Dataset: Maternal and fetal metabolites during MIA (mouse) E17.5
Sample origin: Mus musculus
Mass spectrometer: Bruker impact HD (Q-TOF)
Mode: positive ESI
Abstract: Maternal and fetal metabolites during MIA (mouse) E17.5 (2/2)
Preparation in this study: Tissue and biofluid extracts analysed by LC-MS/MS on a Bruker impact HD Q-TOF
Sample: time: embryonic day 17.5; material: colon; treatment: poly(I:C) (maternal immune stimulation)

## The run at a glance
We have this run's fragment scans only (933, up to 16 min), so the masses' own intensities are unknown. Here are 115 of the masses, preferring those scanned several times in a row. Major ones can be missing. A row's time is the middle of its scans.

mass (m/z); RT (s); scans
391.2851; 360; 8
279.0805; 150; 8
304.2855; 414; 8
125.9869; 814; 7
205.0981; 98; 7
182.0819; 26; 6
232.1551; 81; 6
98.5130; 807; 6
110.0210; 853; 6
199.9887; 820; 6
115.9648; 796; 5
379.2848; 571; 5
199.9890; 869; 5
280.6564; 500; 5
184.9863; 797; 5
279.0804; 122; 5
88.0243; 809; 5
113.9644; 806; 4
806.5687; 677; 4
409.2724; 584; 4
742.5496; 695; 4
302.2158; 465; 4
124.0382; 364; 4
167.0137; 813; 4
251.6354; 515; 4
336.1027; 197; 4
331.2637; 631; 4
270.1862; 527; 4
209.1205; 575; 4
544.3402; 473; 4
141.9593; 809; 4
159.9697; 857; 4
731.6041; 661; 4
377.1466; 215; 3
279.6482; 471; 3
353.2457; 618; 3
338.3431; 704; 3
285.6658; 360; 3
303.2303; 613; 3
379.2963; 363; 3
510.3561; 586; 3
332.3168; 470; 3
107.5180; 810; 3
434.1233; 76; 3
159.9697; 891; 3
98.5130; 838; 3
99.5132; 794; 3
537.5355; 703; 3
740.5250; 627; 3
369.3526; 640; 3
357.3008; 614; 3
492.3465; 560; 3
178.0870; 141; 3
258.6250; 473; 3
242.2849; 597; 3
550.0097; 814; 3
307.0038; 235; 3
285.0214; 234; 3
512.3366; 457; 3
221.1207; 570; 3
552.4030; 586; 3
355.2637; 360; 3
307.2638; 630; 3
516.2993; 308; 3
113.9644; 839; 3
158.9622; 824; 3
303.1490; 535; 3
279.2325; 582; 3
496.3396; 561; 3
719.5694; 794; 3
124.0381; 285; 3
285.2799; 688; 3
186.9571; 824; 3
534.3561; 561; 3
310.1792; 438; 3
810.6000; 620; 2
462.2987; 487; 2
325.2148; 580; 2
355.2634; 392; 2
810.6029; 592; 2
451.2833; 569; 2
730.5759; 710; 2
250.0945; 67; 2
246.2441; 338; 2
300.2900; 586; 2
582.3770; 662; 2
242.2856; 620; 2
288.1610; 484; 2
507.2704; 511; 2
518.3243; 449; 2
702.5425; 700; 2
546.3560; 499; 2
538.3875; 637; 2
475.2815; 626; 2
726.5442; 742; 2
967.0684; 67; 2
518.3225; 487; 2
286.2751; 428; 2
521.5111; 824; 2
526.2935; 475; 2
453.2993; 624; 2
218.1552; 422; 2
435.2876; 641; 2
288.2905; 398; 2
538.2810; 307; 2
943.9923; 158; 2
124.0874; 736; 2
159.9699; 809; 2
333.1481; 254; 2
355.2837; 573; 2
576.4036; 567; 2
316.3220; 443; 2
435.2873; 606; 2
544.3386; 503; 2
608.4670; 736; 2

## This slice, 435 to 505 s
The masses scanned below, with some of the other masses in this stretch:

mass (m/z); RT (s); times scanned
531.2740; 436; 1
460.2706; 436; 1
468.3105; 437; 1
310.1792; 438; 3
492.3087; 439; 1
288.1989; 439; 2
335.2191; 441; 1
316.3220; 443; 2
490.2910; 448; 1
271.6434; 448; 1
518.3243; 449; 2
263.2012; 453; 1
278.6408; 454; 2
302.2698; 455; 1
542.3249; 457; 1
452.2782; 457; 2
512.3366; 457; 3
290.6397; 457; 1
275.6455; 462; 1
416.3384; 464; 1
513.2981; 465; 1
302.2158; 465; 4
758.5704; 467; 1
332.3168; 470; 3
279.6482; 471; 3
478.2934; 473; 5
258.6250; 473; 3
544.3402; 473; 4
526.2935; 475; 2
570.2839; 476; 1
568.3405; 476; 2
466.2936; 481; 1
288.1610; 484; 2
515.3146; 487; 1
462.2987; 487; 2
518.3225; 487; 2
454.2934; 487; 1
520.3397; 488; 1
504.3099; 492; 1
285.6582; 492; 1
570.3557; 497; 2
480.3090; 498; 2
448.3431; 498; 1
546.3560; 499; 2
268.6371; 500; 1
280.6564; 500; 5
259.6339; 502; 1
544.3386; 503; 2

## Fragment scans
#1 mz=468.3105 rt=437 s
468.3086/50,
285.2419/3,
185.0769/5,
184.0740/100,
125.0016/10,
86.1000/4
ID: Composition C22H47NO7P+; not identified further. (p = 0.92). Class: Glycerophospholipids. A better scan would help confirm this.
Peak formulas, by exact mass: 184.0740 C5H15NO4P+

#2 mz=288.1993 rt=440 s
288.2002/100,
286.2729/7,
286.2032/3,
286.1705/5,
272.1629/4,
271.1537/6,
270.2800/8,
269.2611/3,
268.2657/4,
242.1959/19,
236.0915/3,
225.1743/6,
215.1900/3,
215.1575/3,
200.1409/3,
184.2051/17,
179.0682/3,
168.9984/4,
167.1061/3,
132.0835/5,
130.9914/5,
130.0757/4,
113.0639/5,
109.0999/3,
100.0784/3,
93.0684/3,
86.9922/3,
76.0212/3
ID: Tentative composition C15H30NO2S+.

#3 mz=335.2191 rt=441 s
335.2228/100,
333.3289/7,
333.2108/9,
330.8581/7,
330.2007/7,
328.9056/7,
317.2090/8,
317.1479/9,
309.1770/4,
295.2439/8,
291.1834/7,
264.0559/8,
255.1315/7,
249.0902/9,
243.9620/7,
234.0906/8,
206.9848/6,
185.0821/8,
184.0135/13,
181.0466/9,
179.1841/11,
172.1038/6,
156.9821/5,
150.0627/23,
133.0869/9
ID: Precursor loses H2O to 317.2090. Low-mass fragments fit 133.0869 C6H13O3+.

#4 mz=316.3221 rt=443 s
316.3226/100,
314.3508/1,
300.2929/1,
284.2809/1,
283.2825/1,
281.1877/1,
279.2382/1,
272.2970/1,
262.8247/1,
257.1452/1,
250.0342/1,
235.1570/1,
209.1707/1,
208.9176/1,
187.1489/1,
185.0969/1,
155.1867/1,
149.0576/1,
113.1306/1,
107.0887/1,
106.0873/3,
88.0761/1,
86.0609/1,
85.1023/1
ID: Composition C19H42NO2+; not identified further.

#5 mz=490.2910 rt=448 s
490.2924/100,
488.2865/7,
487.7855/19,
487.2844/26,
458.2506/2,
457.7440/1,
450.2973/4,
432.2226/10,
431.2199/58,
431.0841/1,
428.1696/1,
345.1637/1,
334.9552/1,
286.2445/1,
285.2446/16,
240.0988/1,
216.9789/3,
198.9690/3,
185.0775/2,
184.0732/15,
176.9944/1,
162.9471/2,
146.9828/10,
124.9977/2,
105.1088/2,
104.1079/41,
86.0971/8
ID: [M+Na]+ of LPC 14:0, C22H46NO7P. (p = 0.98).
Peak formulas, by exact mass: 86.0971 C5H12N+; 104.1079 C5H14NO+; 146.9828 C2H5NaO4P+; 285.2446 C17H33O3+; 431.2199 C19H37NaO7P+ loss of C3H9N; 490.2924 C22H46NNaO7P+ precursor

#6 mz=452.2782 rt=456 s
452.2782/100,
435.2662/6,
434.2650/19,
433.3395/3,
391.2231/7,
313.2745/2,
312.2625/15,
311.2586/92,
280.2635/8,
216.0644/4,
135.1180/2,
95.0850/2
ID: LPE 16:1, C21H42NO7P, [M+H]+; lysophosphatidylethanolamine by its class-specific fragments. The chain is known only by its carbons and double bonds.
Peak formulas, by exact mass: 216.0644 C5H15NO6P+; 280.2635 C18H34NO+; 311.2586 C19H35O3+; 452.2782 C21H43NO7P+ precursor

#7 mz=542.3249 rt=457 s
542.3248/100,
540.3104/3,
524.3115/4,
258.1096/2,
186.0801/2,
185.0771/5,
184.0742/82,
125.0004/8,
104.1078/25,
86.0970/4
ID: Level 3: LPC 20:5 | C28H48NO7P | [M+H]+. Double-bond position and branching are not determined.
Peak formulas, by exact mass: 86.0970 C5H12N+; 104.1078 C5H14NO+; 125.0004 C2H6O4P+; 184.0742 C5H15NO4P+; 542.3248 C28H49NO7P+ precursor

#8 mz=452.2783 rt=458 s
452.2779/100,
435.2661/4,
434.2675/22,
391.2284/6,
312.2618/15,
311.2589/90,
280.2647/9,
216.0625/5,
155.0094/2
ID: Lipid: LPE 16:1 (C21H42NO7P, [M+H]+).
Peak formulas, by exact mass: 280.2647 C18H34NO+; 311.2589 C19H35O3+; 391.2284 C19H36O6P+ loss of C2H7NO; 434.2675 C21H41NO6P+ loss of H2O; 452.2779 C21H43NO7P+ precursor

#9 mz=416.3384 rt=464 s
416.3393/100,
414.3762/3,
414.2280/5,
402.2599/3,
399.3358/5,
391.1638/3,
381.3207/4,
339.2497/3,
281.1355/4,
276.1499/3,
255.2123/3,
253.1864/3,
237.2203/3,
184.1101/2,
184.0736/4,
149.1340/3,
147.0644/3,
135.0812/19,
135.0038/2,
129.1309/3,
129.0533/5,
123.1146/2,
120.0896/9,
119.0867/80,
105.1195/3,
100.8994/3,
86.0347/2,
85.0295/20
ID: Tentative composition C23H46NO5+. A better scan would help confirm this. (p = 0.71).
Peak formulas, by exact mass: 85.0295 C4H5O2+; 119.0867 C9H11+; 135.0812 C9H11O+; 416.3393 C23H46NO5+ precursor

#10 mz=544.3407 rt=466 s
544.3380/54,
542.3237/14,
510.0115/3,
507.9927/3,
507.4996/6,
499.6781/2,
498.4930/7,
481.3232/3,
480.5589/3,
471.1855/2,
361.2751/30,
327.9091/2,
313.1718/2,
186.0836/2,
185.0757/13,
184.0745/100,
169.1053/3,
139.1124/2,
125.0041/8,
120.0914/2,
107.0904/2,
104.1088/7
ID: Level 3: LPC 20:4 | C28H50NO7P | [M+H]+.
Peak formulas, by exact mass: 184.0745 C5H15NO4P+; 361.2751 C23H37O3+; 544.3380 C28H51NO7P+ precursor

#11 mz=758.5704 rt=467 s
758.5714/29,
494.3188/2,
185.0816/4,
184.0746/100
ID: [M+H]+ of PC 34:2, C42H80NO8P (rule-based lipid annotation).
Peak formulas, by exact mass: 184.0746 C5H15NO4P+; 758.5714 C42H81NO8P+ precursor

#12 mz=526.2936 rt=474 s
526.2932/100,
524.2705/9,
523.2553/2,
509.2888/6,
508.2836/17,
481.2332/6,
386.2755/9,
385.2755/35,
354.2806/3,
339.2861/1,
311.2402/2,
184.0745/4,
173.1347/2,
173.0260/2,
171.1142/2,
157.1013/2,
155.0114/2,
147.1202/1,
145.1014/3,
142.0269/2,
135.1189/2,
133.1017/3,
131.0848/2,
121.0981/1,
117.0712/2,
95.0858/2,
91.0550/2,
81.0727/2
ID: Composition C27H45NO7P+; not identified further. (p = 1.00). Class: Glycerophospholipids.
Peak formulas, by exact mass: 91.0550 C7H7+; 95.0858 C7H11+; 117.0712 C9H9+; 133.1017 C10H13+; 142.0269 C2H9NO4P+; 145.1014 C11H13+; 155.0114 C3H8O5P+; 157.1013 C12H13+; 184.0745 C5H15NO4P+; 311.2402 C22H31O+; 354.2806 C24H36NO+; 385.2755 C25H37O3+; 508.2836 C27H43NO6P+ loss of H2O; 526.2932 C27H45NO7P+ precursor

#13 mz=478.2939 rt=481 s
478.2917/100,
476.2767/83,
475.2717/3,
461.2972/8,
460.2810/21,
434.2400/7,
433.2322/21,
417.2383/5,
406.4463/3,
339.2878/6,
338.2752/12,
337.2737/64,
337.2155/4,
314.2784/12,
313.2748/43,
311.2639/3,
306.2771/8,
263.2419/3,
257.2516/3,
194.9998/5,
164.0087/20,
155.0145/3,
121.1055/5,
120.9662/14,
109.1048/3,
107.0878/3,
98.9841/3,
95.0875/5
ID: lysophosphatidylethanolamine; LPE 18:2; C23H44NO7P; [M+H]+.
Peak formulas, by exact mass: 313.2748 C19H37O3+; 337.2155 C16H34O5P+; 337.2737 C21H37O3+; 478.2917 C23H45NO7P+ precursor

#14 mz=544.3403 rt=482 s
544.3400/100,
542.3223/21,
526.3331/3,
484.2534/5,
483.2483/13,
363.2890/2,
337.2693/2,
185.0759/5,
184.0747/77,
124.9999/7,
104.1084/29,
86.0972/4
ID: lysophosphatidylcholine; LPC 20:4; C28H50NO7P; [M+H]+.
Peak formulas, by exact mass: 86.0972 C5H12N+; 104.1084 C5H14NO+; 124.9999 C2H6O4P+; 184.0747 C5H15NO4P+; 544.3400 C28H51NO7P+ precursor

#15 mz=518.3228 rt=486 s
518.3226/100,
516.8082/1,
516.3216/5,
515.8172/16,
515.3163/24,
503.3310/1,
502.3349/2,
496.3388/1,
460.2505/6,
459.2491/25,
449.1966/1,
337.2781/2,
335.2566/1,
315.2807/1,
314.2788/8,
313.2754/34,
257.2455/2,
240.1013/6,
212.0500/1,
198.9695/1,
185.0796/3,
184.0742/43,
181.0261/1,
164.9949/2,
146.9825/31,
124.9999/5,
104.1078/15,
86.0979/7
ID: Composition C24H50NNaO7P+; not identified further. (p = 0.99). Class: Glycerophospholipids.
Peak formulas, by exact mass: 104.1078 C5H14NO+; 146.9825 C2H5NaO4P+; 313.2754 C19H37O3+; 459.2491 C21H41NaO7P+ loss of C3H9N; 518.3226 C24H50NNaO7P+ precursor

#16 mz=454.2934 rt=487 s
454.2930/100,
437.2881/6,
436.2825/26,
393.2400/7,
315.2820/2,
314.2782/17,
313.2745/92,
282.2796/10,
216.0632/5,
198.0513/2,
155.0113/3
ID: Fragments are those of a lysophosphatidylethanolamine. Mass fits LPE 16:0, C21H44NO7P, as [M+H]+. The spectrum gives chain length, not branching or attachment site.
Peak formulas, by exact mass: 216.0632 C5H15NO6P+; 282.2796 C18H36NO+; 313.2745 C19H37O3+; 436.2825 C21H43NO6P+ loss of H2O; 454.2930 C21H45NO7P+ precursor

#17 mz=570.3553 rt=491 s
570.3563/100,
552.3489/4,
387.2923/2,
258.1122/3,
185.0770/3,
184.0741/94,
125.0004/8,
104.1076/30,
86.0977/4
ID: Lipid: LPC 22:5 (C30H52NO7P, [M+H]+). The chain is known only by its carbons and double bonds.
Peak formulas, by exact mass: 86.0977 C5H12N+; 104.1076 C5H14NO+; 125.0004 C2H6O4P+; 184.0741 C5H15NO4P+; 552.3489 C30H51NO6P+ loss of H2O; 570.3563 C30H53NO7P+ precursor

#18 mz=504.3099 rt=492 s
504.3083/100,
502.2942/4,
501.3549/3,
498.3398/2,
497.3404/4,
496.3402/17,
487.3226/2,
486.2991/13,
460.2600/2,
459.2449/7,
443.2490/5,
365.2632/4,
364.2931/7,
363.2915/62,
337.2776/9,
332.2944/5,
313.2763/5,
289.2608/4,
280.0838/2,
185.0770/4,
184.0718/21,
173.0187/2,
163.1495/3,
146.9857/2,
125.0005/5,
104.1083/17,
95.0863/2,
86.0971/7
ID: Composition C25H47NO7P+; not identified further. (p = 0.98). Class: Glycerophospholipids.
Peak formulas, by exact mass: 86.0971 C5H12N+; 104.1083 C5H14NO+; 125.0005 C2H6O4P+; 163.1495 C12H19+; 313.2763 C19H37O3+; 337.2776 C24H35N+•; 363.2915 C23H39O3+; 486.2991 C25H45NO6P+ loss of H2O; 504.3083 C25H47NO7P+ precursor

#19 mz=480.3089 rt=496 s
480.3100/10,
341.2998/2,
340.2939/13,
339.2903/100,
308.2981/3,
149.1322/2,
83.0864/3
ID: Lipid: LPE 18:1 (C23H46NO7P, [M+H]+). The chain is known only by its carbons and double bonds.
Peak formulas, by exact mass: 339.2903 C21H39O3+; 480.3100 C23H47NO7P+ precursor

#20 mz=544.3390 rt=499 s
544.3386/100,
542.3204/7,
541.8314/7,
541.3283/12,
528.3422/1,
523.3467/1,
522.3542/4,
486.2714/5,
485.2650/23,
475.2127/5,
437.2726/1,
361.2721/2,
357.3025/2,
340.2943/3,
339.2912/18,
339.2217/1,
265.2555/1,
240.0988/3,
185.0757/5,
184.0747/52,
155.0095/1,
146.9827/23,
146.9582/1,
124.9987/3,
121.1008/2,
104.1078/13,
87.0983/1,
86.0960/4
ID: Composition C26H52NNaO7P+; not identified further. (p = 0.95). Class: Glycerophospholipids.
Peak formulas, by exact mass: 86.0960 C5H12N+; 104.1078 C5H14NO+; 121.1008 C9H13+; 146.9827 C2H5NaO4P+; 339.2912 C21H39O3+; 357.3025 C21H41O4+; 485.2650 C23H43NaO7P+ loss of C3H9N; 544.3386 C26H52NNaO7P+ precursor

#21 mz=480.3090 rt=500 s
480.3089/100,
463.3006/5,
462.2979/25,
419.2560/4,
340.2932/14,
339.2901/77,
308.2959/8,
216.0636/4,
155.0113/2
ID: Level 3: LPE 18:1 | C23H46NO7P | [M+H]+. Double-bond position and branching are not determined.
Peak formulas, by exact mass: 216.0636 C5H15NO6P+; 308.2959 C20H38NO+; 339.2901 C21H39O3+; 419.2560 C21H40O6P+ loss of C2H7NO; 462.2979 C23H45NO6P+ loss of H2O; 480.3089 C23H47NO7P+ precursor

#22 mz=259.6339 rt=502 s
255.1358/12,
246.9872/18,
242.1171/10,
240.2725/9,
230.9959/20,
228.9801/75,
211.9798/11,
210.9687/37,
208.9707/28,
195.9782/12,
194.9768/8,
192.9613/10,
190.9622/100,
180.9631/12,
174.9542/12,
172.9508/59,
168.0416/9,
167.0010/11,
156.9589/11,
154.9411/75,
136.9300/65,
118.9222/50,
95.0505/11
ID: Reads as inorganic or metal-containing ion. (p = 0.80)

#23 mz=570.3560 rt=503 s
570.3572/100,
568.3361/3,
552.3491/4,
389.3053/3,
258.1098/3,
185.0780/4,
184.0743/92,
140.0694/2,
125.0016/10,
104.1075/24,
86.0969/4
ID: Lipid: LPC 22:5 (C30H52NO7P, [M+H]+).
Peak formulas, by exact mass: 86.0969 C5H12N+; 104.1075 C5H14NO+; 184.0743 C5H15NO4P+; 552.3491 C30H51NO6P+ loss of H2O; 570.3572 C30H53NO7P+ precursor

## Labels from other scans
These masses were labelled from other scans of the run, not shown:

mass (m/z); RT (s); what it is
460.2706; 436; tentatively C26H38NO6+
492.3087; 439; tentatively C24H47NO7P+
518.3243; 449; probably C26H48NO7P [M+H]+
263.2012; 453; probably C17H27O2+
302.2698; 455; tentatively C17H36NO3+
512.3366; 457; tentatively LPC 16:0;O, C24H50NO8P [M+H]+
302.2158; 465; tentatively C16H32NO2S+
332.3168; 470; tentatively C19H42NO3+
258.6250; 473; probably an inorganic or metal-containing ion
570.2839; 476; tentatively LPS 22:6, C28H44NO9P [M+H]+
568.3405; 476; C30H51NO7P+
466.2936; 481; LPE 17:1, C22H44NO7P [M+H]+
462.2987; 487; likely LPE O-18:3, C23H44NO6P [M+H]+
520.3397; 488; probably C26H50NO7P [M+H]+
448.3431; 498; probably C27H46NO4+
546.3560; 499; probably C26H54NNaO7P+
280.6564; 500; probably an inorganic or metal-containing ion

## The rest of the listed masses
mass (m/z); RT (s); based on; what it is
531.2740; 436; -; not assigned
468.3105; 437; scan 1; probably C22H47NO7P+
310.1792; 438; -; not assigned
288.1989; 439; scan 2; tentatively C15H30NO2S+
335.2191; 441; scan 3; not assigned
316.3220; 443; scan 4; probably C19H42NO2+
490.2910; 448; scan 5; LPC 14:0, C22H46NO7P [M+Na]+
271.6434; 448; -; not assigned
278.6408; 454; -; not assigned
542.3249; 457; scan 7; LPC 20:5, C28H48NO7P [M+H]+
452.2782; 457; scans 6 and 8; LPE 16:1, C21H42NO7P [M+H]+
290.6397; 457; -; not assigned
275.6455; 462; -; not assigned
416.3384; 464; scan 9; tentatively C23H46NO5+
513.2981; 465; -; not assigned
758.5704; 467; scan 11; PC 34:2, C42H80NO8P [M+H]+
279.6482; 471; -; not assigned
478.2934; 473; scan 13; LPE 18:2, C23H44NO7P [M+H]+
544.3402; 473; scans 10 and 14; LPC 20:4, C28H50NO7P [M+H]+
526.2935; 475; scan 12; C27H45NO7P+
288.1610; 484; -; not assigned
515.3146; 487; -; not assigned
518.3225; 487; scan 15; C24H50NNaO7P+
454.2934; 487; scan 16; LPE 16:0, C21H44NO7P [M+H]+
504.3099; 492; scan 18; C25H47NO7P+
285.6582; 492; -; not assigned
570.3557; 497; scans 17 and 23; LPC 22:5, C30H52NO7P [M+H]+
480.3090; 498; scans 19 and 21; LPE 18:1, C23H46NO7P [M+H]+
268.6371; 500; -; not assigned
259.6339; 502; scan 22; probably an inorganic or metal-containing ion
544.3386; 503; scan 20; C26H52NNaO7P+